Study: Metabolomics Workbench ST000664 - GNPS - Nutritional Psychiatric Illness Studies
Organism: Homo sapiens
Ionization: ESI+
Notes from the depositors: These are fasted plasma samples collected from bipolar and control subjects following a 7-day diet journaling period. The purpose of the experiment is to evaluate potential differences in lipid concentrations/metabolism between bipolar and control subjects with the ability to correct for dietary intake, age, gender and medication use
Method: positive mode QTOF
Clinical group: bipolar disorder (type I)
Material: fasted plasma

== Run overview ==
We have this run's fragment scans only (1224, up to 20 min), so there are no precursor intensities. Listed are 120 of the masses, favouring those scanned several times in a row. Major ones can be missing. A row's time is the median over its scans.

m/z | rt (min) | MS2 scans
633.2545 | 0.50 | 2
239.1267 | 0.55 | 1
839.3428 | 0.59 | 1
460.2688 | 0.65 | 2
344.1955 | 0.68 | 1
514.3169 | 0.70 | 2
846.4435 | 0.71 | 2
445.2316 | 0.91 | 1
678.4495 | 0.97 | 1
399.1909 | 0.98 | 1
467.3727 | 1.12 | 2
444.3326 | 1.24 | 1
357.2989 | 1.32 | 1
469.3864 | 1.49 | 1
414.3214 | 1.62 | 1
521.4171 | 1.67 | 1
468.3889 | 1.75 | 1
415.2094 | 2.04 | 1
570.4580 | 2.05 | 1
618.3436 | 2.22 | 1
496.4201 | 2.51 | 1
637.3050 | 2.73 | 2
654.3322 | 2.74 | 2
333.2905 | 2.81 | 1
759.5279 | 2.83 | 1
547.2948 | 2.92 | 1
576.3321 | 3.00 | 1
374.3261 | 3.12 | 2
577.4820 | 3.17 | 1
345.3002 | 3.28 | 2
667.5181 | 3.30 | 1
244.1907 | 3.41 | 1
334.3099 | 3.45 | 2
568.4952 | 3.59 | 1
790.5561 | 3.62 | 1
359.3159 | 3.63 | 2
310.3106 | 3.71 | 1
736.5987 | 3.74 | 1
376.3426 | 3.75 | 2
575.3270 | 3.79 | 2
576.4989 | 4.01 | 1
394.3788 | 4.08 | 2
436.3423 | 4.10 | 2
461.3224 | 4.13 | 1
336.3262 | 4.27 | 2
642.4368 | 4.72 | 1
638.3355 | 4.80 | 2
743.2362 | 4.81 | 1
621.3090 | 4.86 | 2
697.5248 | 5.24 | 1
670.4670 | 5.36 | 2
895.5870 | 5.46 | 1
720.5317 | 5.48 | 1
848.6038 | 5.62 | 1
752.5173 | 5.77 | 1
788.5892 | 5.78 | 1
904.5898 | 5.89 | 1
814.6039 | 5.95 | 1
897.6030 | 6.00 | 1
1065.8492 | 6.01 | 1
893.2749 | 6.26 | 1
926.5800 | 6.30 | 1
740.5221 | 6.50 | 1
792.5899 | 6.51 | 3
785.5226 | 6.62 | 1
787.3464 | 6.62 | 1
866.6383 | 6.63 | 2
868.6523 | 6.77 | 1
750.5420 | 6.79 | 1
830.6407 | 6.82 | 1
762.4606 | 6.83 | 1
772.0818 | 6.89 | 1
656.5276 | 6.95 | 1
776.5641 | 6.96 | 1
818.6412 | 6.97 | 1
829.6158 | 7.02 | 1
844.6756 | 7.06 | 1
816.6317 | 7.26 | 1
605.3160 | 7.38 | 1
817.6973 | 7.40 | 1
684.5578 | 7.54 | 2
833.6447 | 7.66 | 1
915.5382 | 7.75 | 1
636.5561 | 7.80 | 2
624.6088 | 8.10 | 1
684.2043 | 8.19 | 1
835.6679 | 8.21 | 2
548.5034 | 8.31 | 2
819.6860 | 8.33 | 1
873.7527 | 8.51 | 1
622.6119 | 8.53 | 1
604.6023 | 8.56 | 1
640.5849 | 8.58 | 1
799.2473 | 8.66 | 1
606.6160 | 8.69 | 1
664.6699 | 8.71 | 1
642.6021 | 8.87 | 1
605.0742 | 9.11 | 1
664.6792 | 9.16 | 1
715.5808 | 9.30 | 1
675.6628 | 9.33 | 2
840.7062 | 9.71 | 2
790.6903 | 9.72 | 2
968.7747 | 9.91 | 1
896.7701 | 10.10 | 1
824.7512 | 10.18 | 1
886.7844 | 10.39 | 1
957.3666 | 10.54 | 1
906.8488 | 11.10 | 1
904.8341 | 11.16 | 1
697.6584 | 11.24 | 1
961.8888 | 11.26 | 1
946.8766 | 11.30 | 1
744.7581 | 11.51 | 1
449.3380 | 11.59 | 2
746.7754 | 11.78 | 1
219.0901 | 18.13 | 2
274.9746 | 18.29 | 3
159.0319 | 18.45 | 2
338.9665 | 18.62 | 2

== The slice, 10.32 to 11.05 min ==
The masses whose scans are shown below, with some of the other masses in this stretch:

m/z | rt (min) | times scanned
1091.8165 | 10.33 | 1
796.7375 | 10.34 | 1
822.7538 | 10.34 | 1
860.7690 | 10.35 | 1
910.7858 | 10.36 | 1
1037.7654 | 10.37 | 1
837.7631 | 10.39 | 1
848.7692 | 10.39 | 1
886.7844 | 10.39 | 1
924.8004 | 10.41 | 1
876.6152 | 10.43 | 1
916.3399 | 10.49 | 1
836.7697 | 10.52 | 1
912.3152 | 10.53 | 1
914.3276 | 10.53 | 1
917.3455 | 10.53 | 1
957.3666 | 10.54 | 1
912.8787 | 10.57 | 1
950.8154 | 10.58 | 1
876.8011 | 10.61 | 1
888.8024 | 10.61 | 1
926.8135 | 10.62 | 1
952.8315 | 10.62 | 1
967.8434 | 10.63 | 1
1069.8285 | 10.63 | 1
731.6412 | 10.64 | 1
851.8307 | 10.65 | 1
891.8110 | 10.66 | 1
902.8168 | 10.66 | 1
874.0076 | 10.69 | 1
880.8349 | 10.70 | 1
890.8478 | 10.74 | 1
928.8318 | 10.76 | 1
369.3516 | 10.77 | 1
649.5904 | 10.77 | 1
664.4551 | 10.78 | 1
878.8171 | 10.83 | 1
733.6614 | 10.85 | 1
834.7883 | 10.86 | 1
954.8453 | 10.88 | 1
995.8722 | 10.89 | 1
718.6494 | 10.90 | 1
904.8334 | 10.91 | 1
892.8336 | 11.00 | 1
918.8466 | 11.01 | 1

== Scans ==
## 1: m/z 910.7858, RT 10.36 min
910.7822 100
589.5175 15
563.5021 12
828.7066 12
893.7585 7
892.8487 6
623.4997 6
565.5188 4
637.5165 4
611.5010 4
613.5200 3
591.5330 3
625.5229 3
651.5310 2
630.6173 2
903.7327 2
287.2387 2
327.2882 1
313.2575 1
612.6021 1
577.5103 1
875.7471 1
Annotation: Composition C58H104NO6+; not identified further. Class: Glycerolipids.
Assigned peaks: 287.2387 C20H31O+ | 327.2882 C20H39O3+ | 563.5021 C36H67O4+ | 565.5188 C36H69O4+ | 589.5175 C38H69O4+ | 591.5330 C38H71O4+ | 611.5010 C40H67O4+ | 613.5200 C40H69O4+ | 625.5229 C41H69O4+ | 630.6173 C42H80NO2+ | 828.7066 C52H94NO6+ (loss of C6H10) | 875.7471 C58H99O5+ (loss of H2O + NH3) | 893.7585 C58H101O6+ (loss of NH3) | 910.7822 precursor

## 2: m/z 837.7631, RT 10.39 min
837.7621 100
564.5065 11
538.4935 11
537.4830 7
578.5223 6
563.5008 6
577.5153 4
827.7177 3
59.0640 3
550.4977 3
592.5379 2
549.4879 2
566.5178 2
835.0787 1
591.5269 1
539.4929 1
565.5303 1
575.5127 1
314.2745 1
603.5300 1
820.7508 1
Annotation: Ion formula probably C51H101N2O6+. This ion alone may not settle the call.

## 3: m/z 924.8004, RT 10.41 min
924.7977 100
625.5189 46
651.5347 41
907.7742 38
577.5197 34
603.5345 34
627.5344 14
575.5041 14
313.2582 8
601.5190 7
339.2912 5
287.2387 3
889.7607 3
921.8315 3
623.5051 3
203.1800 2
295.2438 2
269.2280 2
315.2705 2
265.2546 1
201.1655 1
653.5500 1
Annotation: triacylglycerol; TG 56:6; C59H102O6; [M+NH4]+.
Assigned peaks: 203.1800 C15H23+ | 269.2280 C20H29+ | 287.2387 C20H31O+ | 295.2438 C22H31+ | 339.2912 C21H39O3+ | 575.5041 C37H67O4+ | 577.5197 C37H69O4+ | 601.5190 C39H69O4+ | 603.5345 C39H71O4+ | 623.5051 C41H67O4+ | 625.5189 C41H69O4+ | 627.5344 C41H71O4+ | 651.5347 C43H71O4+ | 907.7742 C59H103O6+ (loss of NH3) | 924.7977 precursor

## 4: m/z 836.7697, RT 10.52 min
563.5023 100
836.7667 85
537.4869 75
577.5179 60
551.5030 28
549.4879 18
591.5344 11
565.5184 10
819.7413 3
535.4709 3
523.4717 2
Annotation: triacylglycerol; TG 49:1; C52H98O6; [M+NH4]+.
Assigned peaks: 537.4869 C34H65O4+ | 549.4879 C35H65O4+ | 551.5030 C35H67O4+ | 563.5023 C36H67O4+ | 565.5184 C36H69O4+ | 577.5179 C37H69O4+ | 591.5344 C38H71O4+ | 836.7667 precursor

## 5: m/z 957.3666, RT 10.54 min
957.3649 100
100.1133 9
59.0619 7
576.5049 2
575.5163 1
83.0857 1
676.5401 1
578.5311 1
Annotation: Fragments with one fitting formula: 100.1133 C6H14N+, 83.0857 C6H11+.

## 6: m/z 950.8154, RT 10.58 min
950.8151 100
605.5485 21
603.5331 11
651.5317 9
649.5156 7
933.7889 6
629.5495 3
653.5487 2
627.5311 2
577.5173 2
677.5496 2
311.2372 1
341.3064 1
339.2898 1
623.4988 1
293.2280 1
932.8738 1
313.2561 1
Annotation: Lipid: TG 58:7 (C61H104O6, [M+NH4]+).
Assigned peaks: 311.2372 C22H31O+ | 341.3064 C21H41O3+ | 577.5173 C37H69O4+ | 603.5331 C39H71O4+ | 605.5485 C39H73O4+ | 629.5495 C41H73O4+ | 653.5487 C43H73O4+ | 677.5496 C45H73O4+ | 933.7889 C61H105O6+ (loss of NH3) | 950.8151 precursor

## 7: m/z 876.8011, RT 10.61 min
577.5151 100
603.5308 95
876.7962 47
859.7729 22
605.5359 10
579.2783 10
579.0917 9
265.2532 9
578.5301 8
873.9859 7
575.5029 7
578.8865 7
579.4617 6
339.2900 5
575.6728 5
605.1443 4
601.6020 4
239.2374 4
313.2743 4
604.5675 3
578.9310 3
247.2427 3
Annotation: [M+NH4]+ of TG 52:2, C55H102O6 (rule-based lipid annotation).
Assigned peaks: 265.2532 C18H33O+ | 339.2900 C21H39O3+ | 575.5029 C37H67O4+ | 579.4617 C35H63O6+ | 859.7729 C55H103O6+ (loss of NH3) | 876.7962 precursor

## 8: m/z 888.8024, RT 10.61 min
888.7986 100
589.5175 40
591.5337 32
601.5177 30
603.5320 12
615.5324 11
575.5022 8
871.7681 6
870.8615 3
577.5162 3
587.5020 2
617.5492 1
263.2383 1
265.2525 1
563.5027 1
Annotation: Lipid: TG 53:3 (C56H102O6, [M+NH4]+).
Assigned peaks: 575.5022 C37H67O4+ | 587.5020 C38H67O4+ | 589.5175 C38H69O4+ | 591.5337 C38H71O4+ | 601.5177 C39H69O4+ | 615.5324 C40H71O4+ | 888.7986 precursor

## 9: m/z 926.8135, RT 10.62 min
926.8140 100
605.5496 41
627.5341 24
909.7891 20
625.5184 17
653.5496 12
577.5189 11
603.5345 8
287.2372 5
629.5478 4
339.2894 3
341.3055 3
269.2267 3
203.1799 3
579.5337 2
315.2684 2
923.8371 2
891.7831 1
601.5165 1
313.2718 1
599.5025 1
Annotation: [M+NH4]+ of TG 56:5, C59H104O6 (rule-based lipid annotation).
Assigned peaks: 203.1799 C15H23+ | 269.2267 C20H29+ | 287.2372 C20H31O+ | 339.2894 C21H39O3+ | 341.3055 C21H41O3+ | 577.5189 C37H69O4+ | 579.5337 C37H71O4+ | 603.5345 C39H71O4+ | 605.5496 C39H73O4+ | 625.5184 C41H69O4+ | 627.5341 C41H71O4+ | 653.5496 C43H73O4+ | 909.7891 C59H105O6+ (loss of NH3) | 926.8140 precursor

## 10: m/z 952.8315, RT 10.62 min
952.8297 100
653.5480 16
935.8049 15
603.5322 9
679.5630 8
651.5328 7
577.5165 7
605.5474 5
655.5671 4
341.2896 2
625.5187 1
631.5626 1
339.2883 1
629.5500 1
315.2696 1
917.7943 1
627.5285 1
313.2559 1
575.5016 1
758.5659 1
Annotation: Lipid: TG 58:6 (C61H106O6, [M+NH4]+).
Assigned peaks: 315.2696 C22H35O+ | 339.2883 C21H39O3+ | 575.5016 C37H67O4+ | 625.5187 C41H69O4+ | 629.5500 C41H73O4+ | 651.5328 C43H71O4+ | 653.5480 C43H73O4+ | 655.5671 C43H75O4+ | 917.7943 C61H105O5+ (loss of H2O + NH3) | 935.8049 C61H107O6+ (loss of NH3) | 952.8297 precursor

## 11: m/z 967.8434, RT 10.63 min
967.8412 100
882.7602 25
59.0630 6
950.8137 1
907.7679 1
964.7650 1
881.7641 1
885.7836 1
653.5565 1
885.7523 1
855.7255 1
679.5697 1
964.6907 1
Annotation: Ion formula probably C61H111N2O6+. This ion alone may not settle the call.
Assigned peaks: 882.7602 C56H100NO6+ (loss of C5H11N) | 950.8137 C61H108NO6+ (loss of NH3) | 967.8412 precursor

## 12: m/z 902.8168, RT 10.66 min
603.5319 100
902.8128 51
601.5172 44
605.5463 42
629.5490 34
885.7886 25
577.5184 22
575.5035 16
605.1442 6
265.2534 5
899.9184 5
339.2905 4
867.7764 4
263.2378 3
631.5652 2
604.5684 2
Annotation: [M+NH4]+ of TG 54:3, C57H104O6 (rule-based lipid annotation).
Assigned peaks: 265.2534 C18H33O+ | 339.2905 C21H39O3+ | 575.5035 C37H67O4+ | 577.5184 C37H69O4+ | 601.5172 C39H69O4+ | 629.5490 C41H73O4+ | 885.7886 C57H105O6+ (loss of NH3) | 902.8128 precursor

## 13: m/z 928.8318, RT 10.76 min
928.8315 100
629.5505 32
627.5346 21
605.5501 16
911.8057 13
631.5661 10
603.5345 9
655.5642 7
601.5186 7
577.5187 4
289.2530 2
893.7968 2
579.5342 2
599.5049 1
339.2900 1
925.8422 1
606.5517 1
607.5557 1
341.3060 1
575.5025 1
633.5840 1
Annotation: [M+NH4]+ of TG 56:4, C59H106O6 (rule-based lipid annotation).
Assigned peaks: 289.2530 C20H33O+ | 577.5187 C37H69O4+ | 579.5342 C37H71O4+ | 599.5049 C39H67O4+ | 601.5186 C39H69O4+ | 603.5345 C39H71O4+ | 605.5501 C39H73O4+ | 627.5346 C41H71O4+ | 629.5505 C41H73O4+ | 631.5661 C41H75O4+ | 655.5642 C43H75O4+ | 893.7968 C59H105O5+ (loss of H2O + NH3) | 911.8057 C59H107O6+ (loss of NH3) | 928.8315 precursor

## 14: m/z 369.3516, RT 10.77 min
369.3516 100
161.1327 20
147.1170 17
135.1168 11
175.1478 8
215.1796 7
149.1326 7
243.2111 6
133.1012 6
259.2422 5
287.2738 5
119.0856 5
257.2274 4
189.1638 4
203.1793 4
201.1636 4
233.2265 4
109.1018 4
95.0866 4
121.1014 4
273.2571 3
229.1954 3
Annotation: Composition C27H45+; not identified further. Class: Steroids and steroid derivatives.
Assigned peaks: 95.0866 C7H11+ | 109.1018 C8H13+ | 119.0856 C9H11+ | 121.1014 C9H13+ | 133.1012 C10H13+ | 135.1168 C10H15+ | 147.1170 C11H15+ | 149.1326 C11H17+ | 161.1327 C12H17+ | 175.1478 C13H19+ | 189.1638 C14H21+ | 201.1636 C15H21+ | 203.1793 C15H23+ | 215.1796 C16H23+ | 229.1954 C17H25+ | 233.2265 C17H29+ | 243.2111 C18H27+ | 257.2274 C19H29+ | 259.2422 C19H31+ | 273.2571 C20H33+ (loss of C7H12) | 287.2738 C21H35+ (loss of C6H10) | 369.3516 precursor

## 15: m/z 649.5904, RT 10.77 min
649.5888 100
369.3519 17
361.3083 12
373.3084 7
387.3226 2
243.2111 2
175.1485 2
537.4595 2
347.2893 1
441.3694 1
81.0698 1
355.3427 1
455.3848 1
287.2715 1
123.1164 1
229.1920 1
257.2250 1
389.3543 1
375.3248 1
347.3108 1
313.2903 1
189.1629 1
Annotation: Fragments with one fitting formula: 123.1164 C9H15+, 81.0698 C6H9+.

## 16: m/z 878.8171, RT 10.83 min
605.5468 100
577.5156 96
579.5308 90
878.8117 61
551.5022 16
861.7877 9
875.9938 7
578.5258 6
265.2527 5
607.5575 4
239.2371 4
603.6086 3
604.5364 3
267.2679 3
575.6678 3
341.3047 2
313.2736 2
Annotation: Lipid: TG 52:1 (C55H104O6, [M+NH4]+).
Assigned peaks: 265.2527 C18H33O+ | 551.5022 C35H67O4+ | 861.7877 C55H105O6+ (loss of NH3) | 878.8117 precursor

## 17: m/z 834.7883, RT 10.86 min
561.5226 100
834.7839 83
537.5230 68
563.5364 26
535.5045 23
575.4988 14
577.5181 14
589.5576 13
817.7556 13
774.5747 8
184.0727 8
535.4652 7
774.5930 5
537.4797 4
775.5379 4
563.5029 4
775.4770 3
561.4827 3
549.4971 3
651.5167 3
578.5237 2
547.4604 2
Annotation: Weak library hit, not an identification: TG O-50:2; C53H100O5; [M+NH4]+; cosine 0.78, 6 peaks.

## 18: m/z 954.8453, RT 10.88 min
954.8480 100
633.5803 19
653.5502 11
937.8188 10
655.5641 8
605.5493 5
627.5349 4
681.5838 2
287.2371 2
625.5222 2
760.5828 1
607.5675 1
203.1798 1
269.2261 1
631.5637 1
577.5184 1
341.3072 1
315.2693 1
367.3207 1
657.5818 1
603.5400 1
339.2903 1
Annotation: Lipid: TG 58:5 (C61H108O6, [M+NH4]+).
Assigned peaks: 203.1798 C15H23+ | 269.2261 C20H29+ | 287.2371 C20H31O+ | 315.2693 C22H35O+ | 341.3072 C21H41O3+ | 367.3207 C23H43O3+ | 577.5184 C37H69O4+ | 605.5493 C39H73O4+ | 607.5675 C39H75O4+ | 625.5222 C41H69O4+ | 627.5349 C41H71O4+ | 631.5637 C41H75O4+ | 633.5803 C41H77O4+ | 653.5502 C43H73O4+ | 655.5641 C43H75O4+ | 681.5838 C45H77O4+ | 937.8188 C61H109O6+ (loss of NH3) | 954.8480 precursor

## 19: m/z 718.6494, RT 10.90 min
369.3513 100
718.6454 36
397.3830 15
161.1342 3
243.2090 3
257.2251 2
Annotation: CE 22:4, C49H80O2, [M+NH4]+; cholesteryl ester by its class-specific fragments.
Assigned peaks: 369.3513 C27H45+ | 397.3830 C29H49+ | 718.6454 precursor

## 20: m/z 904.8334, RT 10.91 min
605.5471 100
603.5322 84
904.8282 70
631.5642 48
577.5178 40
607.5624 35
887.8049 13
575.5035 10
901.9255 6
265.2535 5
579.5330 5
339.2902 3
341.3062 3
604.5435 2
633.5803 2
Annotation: Lipid: TG 54:2 (C57H106O6, [M+NH4]+).
Assigned peaks: 265.2535 C18H33O+ | 575.5035 C37H67O4+ | 577.5178 C37H69O4+ | 579.5330 C37H71O4+ | 631.5642 C41H75O4+ | 887.8049 C57H107O6+ (loss of NH3) | 904.8282 precursor

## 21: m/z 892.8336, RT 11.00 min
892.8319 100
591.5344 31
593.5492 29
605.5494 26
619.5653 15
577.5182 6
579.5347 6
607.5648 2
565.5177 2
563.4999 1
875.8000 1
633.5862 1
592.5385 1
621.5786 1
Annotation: Lipid: TG 53:1 (C56H106O6, [M+NH4]+).
Assigned peaks: 565.5177 C36H69O4+ | 577.5182 C37H69O4+ | 579.5347 C37H71O4+ | 591.5344 C38H71O4+ | 593.5492 C38H73O4+ | 605.5494 C39H73O4+ | 607.5648 C39H75O4+ | 619.5653 C40H75O4+ | 892.8319 precursor

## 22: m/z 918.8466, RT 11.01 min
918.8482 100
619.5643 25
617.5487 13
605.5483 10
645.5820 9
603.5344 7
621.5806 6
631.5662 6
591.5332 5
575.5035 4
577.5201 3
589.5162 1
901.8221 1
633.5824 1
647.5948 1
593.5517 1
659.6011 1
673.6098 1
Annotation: triacylglycerol; TG 55:2; C58H108O6; [M+NH4]+.
Assigned peaks: 575.5035 C37H67O4+ | 577.5201 C37H69O4+ | 591.5332 C38H71O4+ | 603.5344 C39H71O4+ | 605.5483 C39H73O4+ | 617.5487 C40H73O4+ | 619.5643 C40H75O4+ | 621.5806 C40H77O4+ | 631.5662 C41H75O4+ | 633.5824 C41H77O4+ | 645.5820 C42H77O4+ | 647.5948 C42H79O4+ | 901.8221 C58H109O6+ (loss of NH3) | 918.8482 precursor

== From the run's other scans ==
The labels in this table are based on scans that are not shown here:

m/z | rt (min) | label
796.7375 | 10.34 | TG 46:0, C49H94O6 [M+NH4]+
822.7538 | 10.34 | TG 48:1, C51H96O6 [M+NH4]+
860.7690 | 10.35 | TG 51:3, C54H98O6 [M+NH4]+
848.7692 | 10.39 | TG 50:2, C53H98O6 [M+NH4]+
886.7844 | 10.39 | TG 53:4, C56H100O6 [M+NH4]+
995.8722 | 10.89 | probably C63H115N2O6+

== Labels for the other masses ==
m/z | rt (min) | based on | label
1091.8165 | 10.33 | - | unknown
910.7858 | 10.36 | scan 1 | C58H104NO6+
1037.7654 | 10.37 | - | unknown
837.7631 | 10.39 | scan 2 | tentatively C51H101N2O6+
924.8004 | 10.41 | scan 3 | TG 56:6, C59H102O6 [M+NH4]+
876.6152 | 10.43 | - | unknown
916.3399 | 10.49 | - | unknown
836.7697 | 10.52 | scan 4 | TG 49:1, C52H98O6 [M+NH4]+
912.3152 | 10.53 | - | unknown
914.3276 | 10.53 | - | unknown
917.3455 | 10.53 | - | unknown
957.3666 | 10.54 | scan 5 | unknown
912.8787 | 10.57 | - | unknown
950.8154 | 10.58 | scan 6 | TG 58:7, C61H104O6 [M+NH4]+
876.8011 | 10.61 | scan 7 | TG 52:2, C55H102O6 [M+NH4]+
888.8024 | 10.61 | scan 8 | TG 53:3, C56H102O6 [M+NH4]+
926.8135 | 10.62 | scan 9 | TG 56:5, C59H104O6 [M+NH4]+
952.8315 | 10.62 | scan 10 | TG 58:6, C61H106O6 [M+NH4]+
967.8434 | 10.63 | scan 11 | tentatively C61H111N2O6+
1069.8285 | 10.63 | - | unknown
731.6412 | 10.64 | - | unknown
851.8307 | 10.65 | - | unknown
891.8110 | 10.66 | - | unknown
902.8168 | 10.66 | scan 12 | TG 54:3, C57H104O6 [M+NH4]+
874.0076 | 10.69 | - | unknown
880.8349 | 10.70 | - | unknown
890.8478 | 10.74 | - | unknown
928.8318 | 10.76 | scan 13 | TG 56:4, C59H106O6 [M+NH4]+
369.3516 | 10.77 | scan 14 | C27H45+
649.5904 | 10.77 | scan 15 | unknown
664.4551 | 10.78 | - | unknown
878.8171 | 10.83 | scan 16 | TG 52:1, C55H104O6 [M+NH4]+
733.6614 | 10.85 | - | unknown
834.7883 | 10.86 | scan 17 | unknown
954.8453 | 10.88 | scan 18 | TG 58:5, C61H108O6 [M+NH4]+
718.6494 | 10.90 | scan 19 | CE 22:4, C49H80O2 [M+NH4]+
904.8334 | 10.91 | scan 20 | TG 54:2, C57H106O6 [M+NH4]+
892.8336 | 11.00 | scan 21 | TG 53:1, C56H106O6 [M+NH4]+
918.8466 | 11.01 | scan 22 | TG 55:2, C58H108O6 [M+NH4]+